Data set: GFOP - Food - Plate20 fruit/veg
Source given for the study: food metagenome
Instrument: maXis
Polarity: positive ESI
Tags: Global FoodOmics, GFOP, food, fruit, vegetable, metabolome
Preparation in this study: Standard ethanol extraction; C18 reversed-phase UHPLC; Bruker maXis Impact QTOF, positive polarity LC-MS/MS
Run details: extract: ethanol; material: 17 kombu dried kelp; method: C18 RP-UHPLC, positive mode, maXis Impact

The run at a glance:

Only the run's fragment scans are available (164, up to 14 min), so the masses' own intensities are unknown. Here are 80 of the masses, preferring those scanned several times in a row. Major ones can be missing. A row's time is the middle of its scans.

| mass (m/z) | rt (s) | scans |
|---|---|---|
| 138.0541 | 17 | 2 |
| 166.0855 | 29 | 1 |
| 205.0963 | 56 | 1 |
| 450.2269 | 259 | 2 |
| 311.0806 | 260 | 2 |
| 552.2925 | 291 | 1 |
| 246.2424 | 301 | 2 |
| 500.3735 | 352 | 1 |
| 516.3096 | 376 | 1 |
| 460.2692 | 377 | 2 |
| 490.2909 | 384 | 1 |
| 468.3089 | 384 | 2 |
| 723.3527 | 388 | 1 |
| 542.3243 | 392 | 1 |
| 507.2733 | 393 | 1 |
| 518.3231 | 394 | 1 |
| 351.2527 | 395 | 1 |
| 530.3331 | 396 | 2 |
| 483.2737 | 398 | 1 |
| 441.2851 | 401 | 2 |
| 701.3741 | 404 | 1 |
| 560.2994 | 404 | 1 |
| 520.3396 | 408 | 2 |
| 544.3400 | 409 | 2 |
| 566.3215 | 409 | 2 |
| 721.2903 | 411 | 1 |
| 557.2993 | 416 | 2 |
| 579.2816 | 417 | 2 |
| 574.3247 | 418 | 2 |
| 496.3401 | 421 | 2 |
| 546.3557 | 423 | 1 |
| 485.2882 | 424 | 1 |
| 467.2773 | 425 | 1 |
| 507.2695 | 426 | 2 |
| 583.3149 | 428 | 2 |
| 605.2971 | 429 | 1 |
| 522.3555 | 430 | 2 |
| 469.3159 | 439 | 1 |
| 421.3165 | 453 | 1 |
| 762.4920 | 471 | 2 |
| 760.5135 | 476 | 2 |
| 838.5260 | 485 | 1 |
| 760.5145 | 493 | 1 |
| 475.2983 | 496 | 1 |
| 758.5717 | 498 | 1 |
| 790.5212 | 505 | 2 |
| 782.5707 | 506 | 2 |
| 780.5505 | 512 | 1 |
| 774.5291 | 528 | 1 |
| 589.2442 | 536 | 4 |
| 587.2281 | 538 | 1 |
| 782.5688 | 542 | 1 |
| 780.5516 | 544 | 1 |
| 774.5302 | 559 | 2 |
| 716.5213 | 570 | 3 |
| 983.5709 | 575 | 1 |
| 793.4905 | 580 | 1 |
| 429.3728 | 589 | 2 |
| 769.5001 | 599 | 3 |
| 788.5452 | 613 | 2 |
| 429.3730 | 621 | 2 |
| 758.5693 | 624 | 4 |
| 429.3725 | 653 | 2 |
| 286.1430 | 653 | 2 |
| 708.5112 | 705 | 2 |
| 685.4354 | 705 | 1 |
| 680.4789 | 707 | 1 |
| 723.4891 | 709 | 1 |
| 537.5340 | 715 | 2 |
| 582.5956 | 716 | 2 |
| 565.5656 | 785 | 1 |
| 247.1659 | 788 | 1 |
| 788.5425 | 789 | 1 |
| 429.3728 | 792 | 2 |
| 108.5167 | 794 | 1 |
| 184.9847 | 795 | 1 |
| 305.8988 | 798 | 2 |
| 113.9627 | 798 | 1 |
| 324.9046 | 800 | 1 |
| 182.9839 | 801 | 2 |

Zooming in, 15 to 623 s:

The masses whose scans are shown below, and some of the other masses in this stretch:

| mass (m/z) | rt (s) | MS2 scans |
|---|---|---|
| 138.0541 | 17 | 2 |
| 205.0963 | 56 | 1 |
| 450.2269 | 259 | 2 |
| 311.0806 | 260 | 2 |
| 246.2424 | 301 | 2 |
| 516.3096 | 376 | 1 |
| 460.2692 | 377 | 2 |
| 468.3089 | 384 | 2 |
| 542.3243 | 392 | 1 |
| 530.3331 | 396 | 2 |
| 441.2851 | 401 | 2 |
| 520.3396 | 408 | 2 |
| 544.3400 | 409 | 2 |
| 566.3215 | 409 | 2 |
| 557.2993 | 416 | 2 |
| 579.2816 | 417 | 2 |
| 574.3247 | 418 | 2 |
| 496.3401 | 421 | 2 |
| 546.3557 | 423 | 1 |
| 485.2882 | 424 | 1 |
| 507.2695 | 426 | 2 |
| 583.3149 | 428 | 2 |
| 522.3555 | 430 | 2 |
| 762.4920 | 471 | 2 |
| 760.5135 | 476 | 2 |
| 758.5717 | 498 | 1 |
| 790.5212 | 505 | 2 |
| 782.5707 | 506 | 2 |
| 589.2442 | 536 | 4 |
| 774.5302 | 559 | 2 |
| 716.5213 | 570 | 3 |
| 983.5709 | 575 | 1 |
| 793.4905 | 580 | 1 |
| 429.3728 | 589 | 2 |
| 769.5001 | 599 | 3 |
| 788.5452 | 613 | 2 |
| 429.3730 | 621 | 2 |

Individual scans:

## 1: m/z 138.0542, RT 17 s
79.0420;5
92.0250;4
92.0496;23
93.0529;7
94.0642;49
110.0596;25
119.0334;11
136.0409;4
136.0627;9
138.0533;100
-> Composition C7H8NO2+; not identified further. Likely class: Pyridines and derivatives.
Annotated peaks: 138.0533 precursor; 110.0596 C6H8NO+ loss of CO; 94.0642 C6H8N+ loss of CO2; 92.0496 C6H6N+ loss of CH2O2

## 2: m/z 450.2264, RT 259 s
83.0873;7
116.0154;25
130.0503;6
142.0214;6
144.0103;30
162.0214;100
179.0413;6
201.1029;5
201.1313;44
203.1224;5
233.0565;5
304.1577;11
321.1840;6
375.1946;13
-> Ion C19H36N3O7S+, likely [M+H]+ of C19H35N3O7S; structure open. Likely class: Carboxylic acids and derivatives.
Annotated peaks: 375.1946 C17H31N2O5S+ loss of C2H5NO2; 321.1840 C14H29N2O4S+; 304.1577 C14H26NO4S+; 201.1313 C11H21OS+; 162.0214 C5H8NO3S+; 144.0103 C5H6NO2S+; 130.0503 C5H8NO3+; 116.0154 C4H6NOS+
Chance of each structure for C19H35N3O7S [M+H]+: CCCCCCC(CCO)SCC(NC(=O)CCC(N)C(=O)O)C(=O)NCC(=O)O (in silico) (9%); NC(CCC(=O)NC(CSCCCCCCCCCO)C(=O)NCC(=O)O)C(=O)O (in silico) (8%); something else (83%)

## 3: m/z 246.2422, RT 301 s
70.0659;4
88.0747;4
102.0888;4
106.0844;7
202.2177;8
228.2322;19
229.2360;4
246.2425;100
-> Composition C14H32NO2+; not identified further. Likely class: Fatty Acyls.
Annotated peaks: 246.2425 precursor; 228.2322 C14H30NO+ loss of H2O

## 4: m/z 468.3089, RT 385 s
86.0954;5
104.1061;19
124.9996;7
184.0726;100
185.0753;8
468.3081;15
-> Level 3: LPC 14:0 | C22H46NO7P | [M+H]+. Branching and the place of the chain on the backbone are not determined.
Annotated peaks: 468.3081 precursor; 184.0726 C5H15NO4P+; 124.9996 C2H6O4P+; 104.1061 C5H14NO+; 86.0954 C5H12N+

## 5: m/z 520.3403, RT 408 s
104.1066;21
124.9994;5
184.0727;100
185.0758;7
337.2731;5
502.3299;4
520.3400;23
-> [M+H]+ of LPC 18:2, C26H50NO7P (rule-based lipid annotation). Double-bond position and branching are not determined.
Annotated peaks: 520.3400 precursor; 502.3299 C26H49NO6P+ loss of H2O; 337.2731 C21H37O3+; 184.0727 C5H15NO4P+; 124.9994 C2H6O4P+; 104.1066 C5H14NO+

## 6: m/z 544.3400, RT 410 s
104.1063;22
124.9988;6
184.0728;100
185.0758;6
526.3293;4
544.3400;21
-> LPC 20:4, C28H50NO7P, [M+H]+; lysophosphatidylcholine by its class-specific fragments. The chain is known only by its carbons and double bonds.
Annotated peaks: 544.3400 precursor; 526.3293 C28H49NO6P+ loss of H2O; 184.0728 C5H15NO4P+; 124.9988 C2H6O4P+; 104.1063 C5H14NO+

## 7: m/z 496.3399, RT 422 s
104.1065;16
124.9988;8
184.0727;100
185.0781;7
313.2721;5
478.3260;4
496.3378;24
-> Fragments are those of a lysophosphatidylcholine. Mass fits LPC 16:0, C24H50NO7P, as [M+H]+. The spectrum gives chain length, not branching or attachment site.
Annotated peaks: 496.3378 precursor; 478.3260 C24H49NO6P+ loss of H2O; 313.2721 C19H37O3+; 184.0727 C5H15NO4P+; 124.9988 C2H6O4P+; 104.1065 C5H14NO+

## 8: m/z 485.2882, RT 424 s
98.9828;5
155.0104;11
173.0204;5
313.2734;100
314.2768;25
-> [M+H]+ of LPG 16:0, C22H45O9P; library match, given at the level the spectrum supports. Compound class: lysophosphatidylglycerol.
Annotated peaks: 313.2734 C19H37O3+; 173.0204 C3H10O6P+; 155.0104 C3H8O5P+

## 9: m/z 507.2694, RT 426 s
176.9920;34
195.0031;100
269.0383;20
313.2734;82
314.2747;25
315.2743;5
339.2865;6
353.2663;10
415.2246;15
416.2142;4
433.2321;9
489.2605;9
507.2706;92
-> Elutes with scan 8, and together they fit one molecule, C22H45O9P, as [M+H]+ there and [M+Na]+ here. Lipid LPG 16:0 (C22H45O9P, [M+Na]+); chains and positions are not fixed.
Annotated peaks: 507.2706 precursor; 489.2605 C22H43NaO8P+ loss of H2O; 313.2734 C19H37O3+; 176.9920 C3H7NaO5P+

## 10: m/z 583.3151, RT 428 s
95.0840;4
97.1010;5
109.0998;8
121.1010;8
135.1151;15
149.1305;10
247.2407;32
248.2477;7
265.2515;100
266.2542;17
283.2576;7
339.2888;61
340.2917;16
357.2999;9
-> Ion C27H51O11S+, likely [M+H]+ of C27H50O11S; structure open. Likely class: Glycerolipids.
Annotated peaks: 357.2999 C21H41O4+; 339.2888 C21H39O3+; 265.2515 C18H33O+; 247.2407 C18H31+; 149.1305 C11H17+; 135.1151 C10H15+; 121.1010 C9H13+; 109.0998 C8H13+; 97.1010 C7H13+; 95.0840 C7H11+

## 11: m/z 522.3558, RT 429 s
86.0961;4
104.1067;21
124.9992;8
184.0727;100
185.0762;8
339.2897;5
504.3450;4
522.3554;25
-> [M+H]+ of LPC 18:1, C26H52NO7P (rule-based lipid annotation). Double-bond position and branching are not determined.
Annotated peaks: 522.3554 precursor; 504.3450 C26H51NO6P+ loss of H2O; 184.0727 C5H15NO4P+; 124.9992 C2H6O4P+; 104.1067 C5H14NO+; 86.0961 C5H12N+

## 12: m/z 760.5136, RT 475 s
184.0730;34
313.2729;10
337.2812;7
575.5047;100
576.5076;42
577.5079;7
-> Level 3: PS 34:2 | C40H74NO10P | [M+H]+.
Annotated peaks: 575.5047 C37H67O4+; 313.2729 C19H37O3+

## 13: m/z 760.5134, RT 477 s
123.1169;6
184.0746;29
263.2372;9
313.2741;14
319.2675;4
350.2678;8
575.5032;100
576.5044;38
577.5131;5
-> PS 34:2, C40H74NO10P, [M+H]+; phosphatidylserine by its class-specific fragments. Only the total of carbons and double bonds is known.
Annotated peaks: 577.5131 C37H69O4+; 575.5032 C37H67O4+; 350.2678 C21H36NO3+; 313.2741 C19H37O3+; 263.2372 C18H31O+; 123.1169 C9H15+

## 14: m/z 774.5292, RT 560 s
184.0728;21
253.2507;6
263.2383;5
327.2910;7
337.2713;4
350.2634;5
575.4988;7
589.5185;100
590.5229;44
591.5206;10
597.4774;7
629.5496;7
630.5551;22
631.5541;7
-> Level 3: PS 35:2 | C41H76NO10P | [M+H]+.
Annotated peaks: 589.5185 C38H69O4+; 575.4988 C37H67O4+; 337.2713 C21H37O3+; 253.2507 C17H33O+

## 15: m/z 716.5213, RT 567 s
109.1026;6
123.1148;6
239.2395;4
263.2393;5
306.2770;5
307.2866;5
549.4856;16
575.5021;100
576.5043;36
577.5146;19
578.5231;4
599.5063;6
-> Fragments are those of a phosphatidylethanolamine. Mass fits PE 34:2, C39H74NO8P, as [M+H]+.
Annotated peaks: 577.5146 C37H69O4+; 575.5021 C37H67O4+; 549.4856 C35H65O4+; 306.2770 C20H36NO+

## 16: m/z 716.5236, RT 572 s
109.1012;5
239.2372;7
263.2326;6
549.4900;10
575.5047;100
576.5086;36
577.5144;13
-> phosphatidylethanolamine; PE 34:2; C39H74NO8P; [M+H]+. Sum composition; the individual chains are not resolved.
Annotated peaks: 575.5047 C37H67O4+; 239.2372 C16H31O+; 109.1012 C8H13+

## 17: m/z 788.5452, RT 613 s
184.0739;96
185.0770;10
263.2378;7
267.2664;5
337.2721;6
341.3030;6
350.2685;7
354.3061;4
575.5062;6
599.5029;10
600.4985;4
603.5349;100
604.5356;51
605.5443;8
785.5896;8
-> PS 36:2, C42H78NO10P, [M+H]+; phosphatidylserine by its class-specific fragments. Only the total of carbons and double bonds is known.
Annotated peaks: 604.5356 C35H75NO4P+; 603.5349 C39H71O4+; 600.4985 C38H66NO4+; 599.5029 C39H67O4+; 350.2685 C21H36NO3+; 341.3030 C21H41O3+; 337.2721 C21H37O3+; 267.2664 C18H35O+; 263.2378 C18H31O+

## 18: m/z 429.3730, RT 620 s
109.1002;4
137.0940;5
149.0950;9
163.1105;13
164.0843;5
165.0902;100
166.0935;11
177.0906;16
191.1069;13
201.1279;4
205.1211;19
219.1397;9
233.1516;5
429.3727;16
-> Composition C29H49O2+; not identified further. Likely class: Prenol lipids.
Annotated peaks: 429.3727 precursor; 233.1516 C15H21O2+; 205.1211 C13H17O2+; 201.1279 C14H17O+; 191.1069 C12H15O2+; 177.0906 C11H13O2+; 165.0902 C10H13O2+; 163.1105 C11H15O+; 149.0950 C10H13O+; 137.0940 C9H13O+; 109.1002 C8H13+
Chance of each structure: Cc1c(C)c2c(c(C)c1O)C=CC(C)(CCCC(C)CCCC(C)CCCC(C)C)O2 as [M+H]+ (12%); Tocopherylquinone, CC1=C(C)C(=O)C(CCC(C)(O)CCCC(C)CCCC(C)CCCC(C)C)=C(C)C1=O as [M+H-H2O]+ (9%); Cc1c(C)c2c(c(C)c1O)CCC(C)(CCCC(C)CCCC(C)CCCC(C)(C)O)O2 as [M+H-H2O]+ (4%); 13-hydroxy-alpha-tocopherol, Cc1c(C)c2c(c(C)c1O)CCC(C)(CCCC(C)CCCC(C)CCCC(C)CO)O2 as [M+H-H2O]+ (3%); something else (72%)

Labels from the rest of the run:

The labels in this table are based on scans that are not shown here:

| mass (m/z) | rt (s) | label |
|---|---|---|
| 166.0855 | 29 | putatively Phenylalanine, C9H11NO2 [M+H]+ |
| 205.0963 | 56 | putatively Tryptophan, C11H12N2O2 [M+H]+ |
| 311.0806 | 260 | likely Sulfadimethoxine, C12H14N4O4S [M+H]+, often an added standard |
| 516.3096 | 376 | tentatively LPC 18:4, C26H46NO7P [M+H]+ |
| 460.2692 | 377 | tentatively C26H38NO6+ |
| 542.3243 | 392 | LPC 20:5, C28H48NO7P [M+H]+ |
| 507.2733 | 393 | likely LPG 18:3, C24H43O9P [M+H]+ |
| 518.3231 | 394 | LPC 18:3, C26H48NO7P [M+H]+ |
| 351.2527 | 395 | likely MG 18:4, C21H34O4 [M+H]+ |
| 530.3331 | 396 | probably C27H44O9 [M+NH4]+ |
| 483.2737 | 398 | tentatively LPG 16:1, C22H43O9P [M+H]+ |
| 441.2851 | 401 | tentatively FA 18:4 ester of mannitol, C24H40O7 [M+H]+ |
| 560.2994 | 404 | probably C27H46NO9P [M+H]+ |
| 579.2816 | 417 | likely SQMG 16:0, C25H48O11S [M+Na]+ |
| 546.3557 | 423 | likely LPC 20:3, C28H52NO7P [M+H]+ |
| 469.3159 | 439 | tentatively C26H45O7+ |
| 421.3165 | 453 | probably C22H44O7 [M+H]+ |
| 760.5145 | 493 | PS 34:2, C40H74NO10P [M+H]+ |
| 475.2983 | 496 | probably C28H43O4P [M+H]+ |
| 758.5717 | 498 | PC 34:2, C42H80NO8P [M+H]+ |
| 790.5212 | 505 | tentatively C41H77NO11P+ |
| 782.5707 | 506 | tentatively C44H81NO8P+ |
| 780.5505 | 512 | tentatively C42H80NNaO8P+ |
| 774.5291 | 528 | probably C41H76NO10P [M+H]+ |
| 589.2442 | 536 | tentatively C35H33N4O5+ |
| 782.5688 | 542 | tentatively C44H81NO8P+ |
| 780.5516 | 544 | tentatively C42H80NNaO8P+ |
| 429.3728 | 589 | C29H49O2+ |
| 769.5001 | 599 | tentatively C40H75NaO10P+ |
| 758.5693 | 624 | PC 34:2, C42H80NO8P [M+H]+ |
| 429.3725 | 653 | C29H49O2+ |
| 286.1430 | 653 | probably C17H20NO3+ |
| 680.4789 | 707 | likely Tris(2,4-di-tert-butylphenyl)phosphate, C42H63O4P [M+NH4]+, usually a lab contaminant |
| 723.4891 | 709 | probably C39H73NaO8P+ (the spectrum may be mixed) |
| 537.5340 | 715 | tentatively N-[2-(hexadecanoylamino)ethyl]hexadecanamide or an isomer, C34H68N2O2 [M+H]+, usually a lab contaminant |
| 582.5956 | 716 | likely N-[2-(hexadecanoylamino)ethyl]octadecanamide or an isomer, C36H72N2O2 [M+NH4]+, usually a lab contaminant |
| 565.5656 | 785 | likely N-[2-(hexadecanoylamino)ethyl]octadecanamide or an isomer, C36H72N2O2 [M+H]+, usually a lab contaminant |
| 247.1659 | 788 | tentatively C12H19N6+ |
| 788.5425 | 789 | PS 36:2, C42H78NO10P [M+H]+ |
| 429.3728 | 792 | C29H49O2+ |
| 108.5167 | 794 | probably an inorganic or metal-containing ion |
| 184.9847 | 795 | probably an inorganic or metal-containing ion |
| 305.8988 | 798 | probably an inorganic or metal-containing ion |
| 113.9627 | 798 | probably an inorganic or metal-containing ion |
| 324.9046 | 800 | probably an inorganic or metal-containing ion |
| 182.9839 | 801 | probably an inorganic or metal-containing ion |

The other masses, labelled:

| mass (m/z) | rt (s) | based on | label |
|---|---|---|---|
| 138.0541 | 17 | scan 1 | C7H8NO2+ |
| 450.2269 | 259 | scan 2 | probably C19H35N3O7S [M+H]+ |
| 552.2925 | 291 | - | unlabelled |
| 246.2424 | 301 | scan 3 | C14H32NO2+ |
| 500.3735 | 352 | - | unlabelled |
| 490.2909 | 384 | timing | probably [M+Na]+ of the molecule that gives 468.3089 (LPC 14:0) |
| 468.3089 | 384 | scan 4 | LPC 14:0, C22H46NO7P [M+H]+ |
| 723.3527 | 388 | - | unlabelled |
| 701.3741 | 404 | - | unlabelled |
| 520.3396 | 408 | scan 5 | LPC 18:2, C26H50NO7P [M+H]+ |
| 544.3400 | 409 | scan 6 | LPC 20:4, C28H50NO7P [M+H]+ |
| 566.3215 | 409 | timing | probably [M+Na]+ of the molecule that gives 544.3400 (LPC 20:4) |
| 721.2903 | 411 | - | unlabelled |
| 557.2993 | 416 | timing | probably [M+H]+ of the molecule that gives 579.2816 (likely SQMG 16:0) |
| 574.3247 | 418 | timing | probably [M+NH4]+ of the molecule that gives 579.2816 (likely SQMG 16:0) |
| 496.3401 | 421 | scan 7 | LPC 16:0, C24H50NO7P [M+H]+ |
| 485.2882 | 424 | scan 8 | putatively LPG 16:0, C22H45O9P [M+H]+ |
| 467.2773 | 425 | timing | probably [M+H-H2O]+ of the molecule that gives 485.2882 (putatively LPG 16:0) |
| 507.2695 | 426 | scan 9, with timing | probably [M+Na]+ of the molecule that gives 485.2882 (putatively LPG 16:0) |
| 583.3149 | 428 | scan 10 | probably C27H50O11S [M+H]+ |
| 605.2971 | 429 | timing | probably [M+Na]+ of the molecule that gives 583.3149 (C27H50O11S) |
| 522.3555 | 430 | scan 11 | LPC 18:1, C26H52NO7P [M+H]+ |
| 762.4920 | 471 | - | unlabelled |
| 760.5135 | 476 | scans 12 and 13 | PS 34:2, C40H74NO10P [M+H]+ |
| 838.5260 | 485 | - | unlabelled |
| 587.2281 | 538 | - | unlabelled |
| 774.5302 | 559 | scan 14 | PS 35:2, C41H76NO10P [M+H]+ |
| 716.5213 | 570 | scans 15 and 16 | PE 34:2, C39H74NO8P [M+H]+ |
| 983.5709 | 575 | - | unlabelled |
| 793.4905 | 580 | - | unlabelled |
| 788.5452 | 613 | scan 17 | PS 36:2, C42H78NO10P [M+H]+ |
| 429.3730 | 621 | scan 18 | C29H49O2+ |
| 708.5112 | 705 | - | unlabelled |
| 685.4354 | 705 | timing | probably [M+Na]+ of the molecule that gives 680.4789 (likely Tris(2,4-di-tert-butylphenyl)phosphate), usually a lab contaminant |

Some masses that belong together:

- At 384 s, 2 masses probably come from one molecule, LPC 14:0 (C22H46NO7P): 468.3089 [M+H]+ and 490.2909 [M+Na]+.
- At 409 s, 2 masses probably come from one molecule, LPC 20:4 (C28H50NO7P): 544.3400 [M+H]+ and 566.3215 [M+Na]+.
- At 417 s, 3 masses probably come from one molecule, likely SQMG 16:0 (C25H48O11S): 579.2816 [M+Na]+, 557.2993 [M+H]+ and 574.3247 [M+NH4]+.
- At 424 s, 3 masses probably come from one molecule, putatively LPG 16:0 (C22H45O9P): 485.2882 [M+H]+, 507.2695 [M+Na]+ and 467.2773 [M+H-H2O]+.
- At 428 s, 2 masses probably come from one molecule, C27H50O11S: 583.3149 [M+H]+ and 605.2971 [M+Na]+.
- At 707 s, 2 masses probably come from one molecule, likely Tris(2,4-di-tert-butylphenyl)phosphate (C42H63O4P), usually a lab contaminant: 680.4789 [M+NH4]+ and 685.4354 [M+Na]+.